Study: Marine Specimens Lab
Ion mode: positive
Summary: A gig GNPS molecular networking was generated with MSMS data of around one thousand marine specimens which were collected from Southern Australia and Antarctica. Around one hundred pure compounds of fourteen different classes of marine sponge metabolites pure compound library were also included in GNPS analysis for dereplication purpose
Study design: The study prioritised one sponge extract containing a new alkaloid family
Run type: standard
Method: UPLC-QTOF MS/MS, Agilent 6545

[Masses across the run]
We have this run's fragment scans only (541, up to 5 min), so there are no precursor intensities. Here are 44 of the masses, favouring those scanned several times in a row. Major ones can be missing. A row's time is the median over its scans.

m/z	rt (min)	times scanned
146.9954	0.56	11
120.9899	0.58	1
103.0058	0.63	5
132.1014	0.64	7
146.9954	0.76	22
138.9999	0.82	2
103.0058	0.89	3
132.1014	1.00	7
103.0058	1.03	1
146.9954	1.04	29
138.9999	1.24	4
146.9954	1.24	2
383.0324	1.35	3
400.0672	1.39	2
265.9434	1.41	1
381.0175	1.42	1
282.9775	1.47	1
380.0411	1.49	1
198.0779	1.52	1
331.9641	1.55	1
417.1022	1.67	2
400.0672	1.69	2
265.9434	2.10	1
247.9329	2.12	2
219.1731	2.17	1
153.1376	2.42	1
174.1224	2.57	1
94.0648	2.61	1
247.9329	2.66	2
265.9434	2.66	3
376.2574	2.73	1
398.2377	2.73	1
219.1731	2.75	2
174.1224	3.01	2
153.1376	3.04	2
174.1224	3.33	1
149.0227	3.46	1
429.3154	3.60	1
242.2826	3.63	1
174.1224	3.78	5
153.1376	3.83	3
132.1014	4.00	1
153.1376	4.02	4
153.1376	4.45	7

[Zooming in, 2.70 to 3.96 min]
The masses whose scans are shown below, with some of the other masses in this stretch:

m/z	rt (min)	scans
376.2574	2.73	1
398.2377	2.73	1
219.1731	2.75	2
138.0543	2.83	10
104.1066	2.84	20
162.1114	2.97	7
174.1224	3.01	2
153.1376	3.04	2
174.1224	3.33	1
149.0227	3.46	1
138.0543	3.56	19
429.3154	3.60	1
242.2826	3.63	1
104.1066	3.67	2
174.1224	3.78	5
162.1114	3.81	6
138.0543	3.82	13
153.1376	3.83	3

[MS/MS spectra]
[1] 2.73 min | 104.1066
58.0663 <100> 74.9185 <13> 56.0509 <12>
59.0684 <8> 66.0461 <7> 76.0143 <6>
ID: Ion formula C5H14NO+; adduct and structure open. Class: Organonitrogen compounds.
Peaks:
- 58.0663: C3H8N+ (C2H6O lost)
- 56.0509: C3H6N+

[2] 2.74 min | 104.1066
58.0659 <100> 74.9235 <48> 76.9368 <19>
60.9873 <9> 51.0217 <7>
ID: Ion formula C5H14NO+; adduct and structure open.
Peaks:
- 58.0659: C3H8N+ (C2H6O lost)

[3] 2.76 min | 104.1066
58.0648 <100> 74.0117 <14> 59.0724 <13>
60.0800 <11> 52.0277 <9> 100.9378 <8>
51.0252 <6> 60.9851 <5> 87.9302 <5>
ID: Ion formula C5H14NO+; adduct and structure open. Class: Organonitrogen compounds.
Peaks:
- 60.0800: C3H10N+ (C2H4O lost)
- 58.0648: C3H8N+ (C2H6O lost)

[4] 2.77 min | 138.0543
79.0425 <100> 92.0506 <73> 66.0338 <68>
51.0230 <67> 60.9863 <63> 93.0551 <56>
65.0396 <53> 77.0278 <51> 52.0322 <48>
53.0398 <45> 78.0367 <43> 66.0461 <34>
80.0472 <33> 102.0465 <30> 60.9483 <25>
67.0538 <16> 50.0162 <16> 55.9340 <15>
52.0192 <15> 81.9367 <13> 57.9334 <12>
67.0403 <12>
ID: Ion formula C7H8NO2+; adduct and structure open. Class: Pyridines and derivatives.
Peaks:
- 92.0506: C6H6N+ (CH2O2 lost)
- 67.0538: C5H7+ (C2HNO2 lost)
- 66.0338: C4H4N+ (C3H4O2 lost)
- 65.0396: C5H5+ (C2H3NO2 lost)
- 53.0398: C4H5+ (C3H3NO2 lost)
- 52.0192: C3H2N+ (C4H6O2 lost)
- 51.0230: C4H3+ (C3H5NO2 lost)

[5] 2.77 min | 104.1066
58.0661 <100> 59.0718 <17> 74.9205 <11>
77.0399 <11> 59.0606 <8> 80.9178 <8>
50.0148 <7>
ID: Ion formula C5H14NO+; adduct and structure open. Class: Organonitrogen compounds.
Peaks:
- 58.0661: C3H8N+ (C2H6O lost)

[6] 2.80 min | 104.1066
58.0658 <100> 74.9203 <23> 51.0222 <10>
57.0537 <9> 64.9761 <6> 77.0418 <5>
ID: Ion formula C5H14NO+; adduct and structure open. Class: Organonitrogen compounds.
Peaks:
- 58.0658: C3H8N+ (C2H6O lost)

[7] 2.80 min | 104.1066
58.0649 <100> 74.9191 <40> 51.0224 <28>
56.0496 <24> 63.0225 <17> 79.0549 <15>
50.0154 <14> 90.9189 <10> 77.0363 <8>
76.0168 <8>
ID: Ion formula C5H14NO+; adduct and structure open. Class: Organonitrogen compounds.
Peaks:
- 58.0649: C3H8N+ (C2H6O lost)
- 56.0496: C3H6N+

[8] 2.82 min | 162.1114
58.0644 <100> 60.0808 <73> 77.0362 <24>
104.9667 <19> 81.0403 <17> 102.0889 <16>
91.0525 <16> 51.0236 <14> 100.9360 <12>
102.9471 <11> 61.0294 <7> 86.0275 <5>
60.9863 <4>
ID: Ion formula C7H16NO3+; adduct and structure open.
Peaks:
- 61.0294: C2H5O2+ (C5H11NO lost)
- 60.0808: C3H10N+ (C4H6O3 lost)
- 58.0644: C3H8N+ (C4H8O3 lost)
- 51.0236: C4H3+

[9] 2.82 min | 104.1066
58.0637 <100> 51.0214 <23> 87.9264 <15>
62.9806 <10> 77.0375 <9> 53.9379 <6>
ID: Ion formula C5H14NO+; adduct and structure open. Class: Organonitrogen compounds.
Peaks:
- 58.0637: C3H8N+ (C2H6O lost)

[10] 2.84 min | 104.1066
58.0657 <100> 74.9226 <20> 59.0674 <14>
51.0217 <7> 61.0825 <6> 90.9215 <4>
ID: Ion formula C5H14NO+; adduct and structure open. Class: Organonitrogen compounds.
Peaks:
- 58.0657: C3H8N+ (C2H6O lost)

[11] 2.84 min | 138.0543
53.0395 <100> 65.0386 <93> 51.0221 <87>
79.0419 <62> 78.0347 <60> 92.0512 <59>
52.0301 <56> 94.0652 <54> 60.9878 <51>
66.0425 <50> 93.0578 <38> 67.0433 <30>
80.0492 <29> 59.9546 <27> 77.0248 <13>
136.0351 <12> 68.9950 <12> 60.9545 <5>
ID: Ion formula C7H8NO2+; adduct and structure open. Class: Pyridines and derivatives.
Peaks:
- 94.0652: C6H8N+ (CO2 lost)
- 80.0492: C5H6N+ (C2H2O2 lost)
- 78.0347: C5H4N+ (C2H4O2 lost)
- 65.0386: C5H5+ (C2H3NO2 lost)
- 53.0395: C4H5+ (C3H3NO2 lost)
- 51.0221: C4H3+ (C3H5NO2 lost)

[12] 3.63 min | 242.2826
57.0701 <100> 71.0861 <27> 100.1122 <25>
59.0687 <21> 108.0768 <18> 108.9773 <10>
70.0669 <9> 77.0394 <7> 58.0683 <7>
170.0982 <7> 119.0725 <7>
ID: Ion formula C16H36N+; adduct and structure open. Class: Organonitrogen compounds.
Peaks:
- 100.1122: C6H14N+ (C10H22 lost)
- 71.0861: C5H11+ (C11H25N lost)
- 57.0701: C4H9+ (C12H27N lost)

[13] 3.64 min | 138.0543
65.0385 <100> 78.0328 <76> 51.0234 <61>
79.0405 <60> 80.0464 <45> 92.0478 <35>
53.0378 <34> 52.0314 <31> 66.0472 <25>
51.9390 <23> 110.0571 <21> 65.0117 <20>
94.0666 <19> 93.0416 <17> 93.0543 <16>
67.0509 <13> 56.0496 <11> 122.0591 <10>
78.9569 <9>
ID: Ion formula C7H8NO2+; adduct and structure open. Class: Pyridines and derivatives.
Peaks:
- 78.0328: C5H4N+ (C2H4O2 lost)
- 65.0385: C5H5+ (C2H3NO2 lost)
- 56.0496: C3H6N+ (C4H2O2 lost)
- 53.0378: C4H5+ (C3H3NO2 lost)
- 51.0234: C4H3+ (C3H5NO2 lost)

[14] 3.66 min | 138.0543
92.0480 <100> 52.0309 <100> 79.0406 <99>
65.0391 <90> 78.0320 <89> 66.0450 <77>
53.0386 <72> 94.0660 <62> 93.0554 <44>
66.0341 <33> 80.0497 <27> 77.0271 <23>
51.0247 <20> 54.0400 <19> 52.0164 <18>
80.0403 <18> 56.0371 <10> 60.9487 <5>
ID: Ion formula C7H8NO2+; adduct and structure open. Class: Pyridines and derivatives.
Peaks:
- 94.0660: C6H8N+ (CO2 lost)
- 92.0480: C6H6N+ (CH2O2 lost)
- 80.0497: C5H6N+ (C2H2O2 lost)
- 66.0341: C4H4N+ (C3H4O2 lost)
- 65.0391: C5H5+ (C2H3NO2 lost)
- 53.0386: C4H5+ (C3H3NO2 lost)

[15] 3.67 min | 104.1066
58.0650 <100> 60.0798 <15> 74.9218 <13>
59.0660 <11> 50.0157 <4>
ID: Ion formula C5H14NO+; adduct and structure open. Class: Organonitrogen compounds.
Peaks:
- 60.0798: C3H10N+ (C2H4O lost)
- 58.0650: C3H8N+ (C2H6O lost)

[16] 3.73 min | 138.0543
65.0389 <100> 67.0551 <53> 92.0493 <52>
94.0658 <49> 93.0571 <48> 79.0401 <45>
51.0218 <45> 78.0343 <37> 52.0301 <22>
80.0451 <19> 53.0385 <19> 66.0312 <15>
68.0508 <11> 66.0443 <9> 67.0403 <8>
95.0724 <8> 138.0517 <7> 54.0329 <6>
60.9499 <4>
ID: Ion formula C7H8NO2+; adduct and structure open. Class: Pyridines and derivatives.
Peaks:
- 94.0658: C6H8N+ (CO2 lost)
- 92.0493: C6H6N+ (CH2O2 lost)
- 78.0343: C5H4N+ (C2H4O2 lost)
- 68.0508: C4H6N+ (C3H2O2 lost)
- 67.0551: C5H7+ (C2HNO2 lost)
- 65.0389: C5H5+ (C2H3NO2 lost)
- 53.0385: C4H5+ (C3H3NO2 lost)
- 51.0218: C4H3+ (C3H5NO2 lost)

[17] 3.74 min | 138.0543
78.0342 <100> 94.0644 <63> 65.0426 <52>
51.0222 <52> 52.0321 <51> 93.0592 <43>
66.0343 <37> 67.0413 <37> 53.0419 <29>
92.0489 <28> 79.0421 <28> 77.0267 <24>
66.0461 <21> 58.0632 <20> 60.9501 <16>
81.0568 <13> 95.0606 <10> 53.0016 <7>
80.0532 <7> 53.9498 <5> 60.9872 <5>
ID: Ion formula C7H8NO2+; adduct and structure open. Class: Pyridines and derivatives.
Peaks:
- 94.0644: C6H8N+ (CO2 lost)
- 92.0489: C6H6N+ (CH2O2 lost)
- 78.0342: C5H4N+ (C2H4O2 lost)
- 66.0343: C4H4N+ (C3H4O2 lost)
- 53.0016: C3HO+ (C4H7NO lost)
- 51.0222: C4H3+ (C3H5NO2 lost)

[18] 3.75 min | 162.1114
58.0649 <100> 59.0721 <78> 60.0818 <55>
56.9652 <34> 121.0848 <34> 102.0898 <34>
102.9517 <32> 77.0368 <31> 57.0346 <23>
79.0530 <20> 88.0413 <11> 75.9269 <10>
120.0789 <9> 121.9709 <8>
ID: Ion formula C7H16NO3+; adduct and structure open.
Peaks:
- 121.0848: C5H13O3+ (C2H3N lost)
- 102.0898: C5H12NO+ (C2H4O2 lost)
- 79.0530: C6H7+
- 60.0818: C3H10N+ (C4H6O3 lost)
- 58.0649: C3H8N+ (C4H8O3 lost)
- 57.0346: C3H5O+ (C4H11NO2 lost)

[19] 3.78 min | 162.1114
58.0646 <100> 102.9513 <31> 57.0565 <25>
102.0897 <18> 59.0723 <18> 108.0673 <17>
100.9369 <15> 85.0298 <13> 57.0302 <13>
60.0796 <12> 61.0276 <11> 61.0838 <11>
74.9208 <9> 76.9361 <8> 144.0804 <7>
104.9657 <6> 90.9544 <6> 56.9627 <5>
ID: Ion formula C7H16NO3+; adduct and structure open.
Peaks:
- 85.0298: C4H5O2+
- 61.0276: C2H5O2+ (C5H11NO lost)
- 60.0796: C3H10N+ (C4H6O3 lost)
- 58.0646: C3H8N+ (C4H8O3 lost)

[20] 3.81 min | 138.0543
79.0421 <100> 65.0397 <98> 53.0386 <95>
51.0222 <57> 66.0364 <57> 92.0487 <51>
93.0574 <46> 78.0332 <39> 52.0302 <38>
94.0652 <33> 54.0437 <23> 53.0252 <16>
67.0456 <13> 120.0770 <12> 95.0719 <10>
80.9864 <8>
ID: Ion formula C7H8NO2+; adduct and structure open. Class: Pyridines and derivatives.
Peaks:
- 94.0652: C6H8N+ (CO2 lost)
- 92.0487: C6H6N+ (CH2O2 lost)
- 78.0332: C5H4N+ (C2H4O2 lost)
- 65.0397: C5H5+ (C2H3NO2 lost)
- 53.0386: C4H5+ (C3H3NO2 lost)
- 51.0222: C4H3+ (C3H5NO2 lost)

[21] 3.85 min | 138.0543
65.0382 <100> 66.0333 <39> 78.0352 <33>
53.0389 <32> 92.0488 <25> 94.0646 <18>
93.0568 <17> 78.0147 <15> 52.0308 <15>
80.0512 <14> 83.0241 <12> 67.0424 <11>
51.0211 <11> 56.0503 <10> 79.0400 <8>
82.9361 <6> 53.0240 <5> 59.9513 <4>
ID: Ion formula C7H8NO2+; adduct and structure open. Class: Pyridines and derivatives.
Peaks:
- 94.0646: C6H8N+ (CO2 lost)
- 92.0488: C6H6N+ (CH2O2 lost)
- 78.0352: C5H4N+ (C2H4O2 lost)
- 66.0333: C4H4N+ (C3H4O2 lost)
- 65.0382: C5H5+ (C2H3NO2 lost)
- 56.0503: C3H6N+ (C4H2O2 lost)
- 53.0389: C4H5+ (C3H3NO2 lost)

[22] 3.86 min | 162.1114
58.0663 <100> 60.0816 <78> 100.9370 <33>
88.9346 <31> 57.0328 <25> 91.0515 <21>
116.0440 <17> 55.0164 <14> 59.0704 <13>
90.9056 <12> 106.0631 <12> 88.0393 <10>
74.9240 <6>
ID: Ion formula C7H16NO3+; adduct and structure open.
Peaks:
- 88.0393: C3H6NO2+ (C4H10O lost)
- 60.0816: C3H10N+ (C4H6O3 lost)
- 58.0663: C3H8N+ (C4H8O3 lost)
- 57.0328: C3H5O+ (C4H11NO2 lost)
- 55.0164: C3H3O+

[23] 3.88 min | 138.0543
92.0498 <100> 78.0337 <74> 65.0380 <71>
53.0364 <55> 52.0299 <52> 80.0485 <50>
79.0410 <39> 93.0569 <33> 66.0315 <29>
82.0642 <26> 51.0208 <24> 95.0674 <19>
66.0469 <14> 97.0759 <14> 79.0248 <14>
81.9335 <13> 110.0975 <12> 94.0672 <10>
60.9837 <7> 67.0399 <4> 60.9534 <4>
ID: Ion formula C7H8NO2+; adduct and structure open. Class: Pyridines and derivatives.
Peaks:
- 92.0498: C6H6N+ (CH2O2 lost)
- 82.0642: C5H8N+ (C2O2 lost)
- 80.0485: C5H6N+ (C2H2O2 lost)
- 78.0337: C5H4N+ (C2H4O2 lost)
- 65.0380: C5H5+ (C2H3NO2 lost)

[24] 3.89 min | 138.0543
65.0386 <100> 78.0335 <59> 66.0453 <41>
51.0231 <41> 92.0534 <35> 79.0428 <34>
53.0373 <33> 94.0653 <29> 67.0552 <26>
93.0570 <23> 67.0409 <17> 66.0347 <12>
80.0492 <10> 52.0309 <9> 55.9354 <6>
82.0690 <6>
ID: Ion formula C7H8NO2+; adduct and structure open. Class: Pyridines and derivatives.
Peaks:
- 94.0653: C6H8N+ (CO2 lost)
- 80.0492: C5H6N+ (C2H2O2 lost)
- 78.0335: C5H4N+ (C2H4O2 lost)
- 67.0552: C5H7+ (C2HNO2 lost)
- 66.0347: C4H4N+ (C3H4O2 lost)
- 65.0386: C5H5+ (C2H3NO2 lost)
- 53.0373: C4H5+ (C3H3NO2 lost)
- 51.0231: C4H3+ (C3H5NO2 lost)

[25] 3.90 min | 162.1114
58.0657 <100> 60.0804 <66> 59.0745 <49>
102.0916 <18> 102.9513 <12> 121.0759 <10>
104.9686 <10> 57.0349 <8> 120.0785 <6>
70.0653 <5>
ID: Ion formula C7H16NO3+; adduct and structure open.
Peaks:
- 102.0916: C5H12NO+ (C2H4O2 lost)
- 70.0653: C4H8N+ (C3H8O3 lost)
- 60.0804: C3H10N+ (C4H6O3 lost)
- 58.0657: C3H8N+ (C4H8O3 lost)
- 57.0349: C3H5O+ (C4H11NO2 lost)

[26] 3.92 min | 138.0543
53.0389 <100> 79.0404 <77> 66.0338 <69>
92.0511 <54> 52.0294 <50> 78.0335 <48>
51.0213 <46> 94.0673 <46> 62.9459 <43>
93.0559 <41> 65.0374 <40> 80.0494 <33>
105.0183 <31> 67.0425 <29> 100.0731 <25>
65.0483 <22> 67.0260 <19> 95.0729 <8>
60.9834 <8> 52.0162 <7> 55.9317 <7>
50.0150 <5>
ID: Ion formula C7H8NO2+; adduct and structure open. Class: Pyridines and derivatives.
Peaks:
- 80.0494: C5H6N+ (C2H2O2 lost)
- 78.0335: C5H4N+ (C2H4O2 lost)
- 66.0338: C4H4N+ (C3H4O2 lost)
- 65.0374: C5H5+ (C2H3NO2 lost)
- 53.0389: C4H5+ (C3H3NO2 lost)

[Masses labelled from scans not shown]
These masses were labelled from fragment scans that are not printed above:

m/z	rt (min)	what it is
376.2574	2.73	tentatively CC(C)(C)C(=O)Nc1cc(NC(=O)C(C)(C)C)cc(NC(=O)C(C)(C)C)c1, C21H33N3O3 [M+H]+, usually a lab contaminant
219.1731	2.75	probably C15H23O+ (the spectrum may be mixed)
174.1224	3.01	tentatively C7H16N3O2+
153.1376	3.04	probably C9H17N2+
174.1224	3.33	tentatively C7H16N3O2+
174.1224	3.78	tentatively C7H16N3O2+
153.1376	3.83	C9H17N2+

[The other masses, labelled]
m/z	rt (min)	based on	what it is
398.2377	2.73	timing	probably [M+Na]+ of the molecule that gives 376.2574 (C21H33N3O3), usually a lab contaminant
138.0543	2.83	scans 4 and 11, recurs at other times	C7H8NO2+ (perhaps background, or a peak's tail)
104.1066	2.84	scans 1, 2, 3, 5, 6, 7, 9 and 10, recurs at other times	C5H14NO+ (perhaps background, or a peak's tail)
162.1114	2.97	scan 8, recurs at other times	C7H16NO3+ (perhaps background, or a peak's tail)
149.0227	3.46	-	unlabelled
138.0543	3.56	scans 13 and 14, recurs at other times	C7H8NO2+ (perhaps background, or a peak's tail)
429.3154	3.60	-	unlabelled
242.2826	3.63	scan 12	C16H36N+
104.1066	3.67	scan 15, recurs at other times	C5H14NO+ (perhaps background, or a peak's tail)
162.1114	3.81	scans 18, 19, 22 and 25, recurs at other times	C7H16NO3+ (perhaps background, or a peak's tail)
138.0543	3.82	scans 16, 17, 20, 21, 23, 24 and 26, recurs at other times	C7H8NO2+ (perhaps background, or a peak's tail)

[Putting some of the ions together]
- At 2.73 min, 2 masses probably come from one molecule, tentatively CC(C)(C)C(=O)Nc1cc(NC(=O)C(C)(C)C)cc(NC(=O)C(C)(C)C)c1 (C21H33N3O3), usually a lab contaminant: 376.2574 [M+H]+ and 398.2377 [M+Na]+.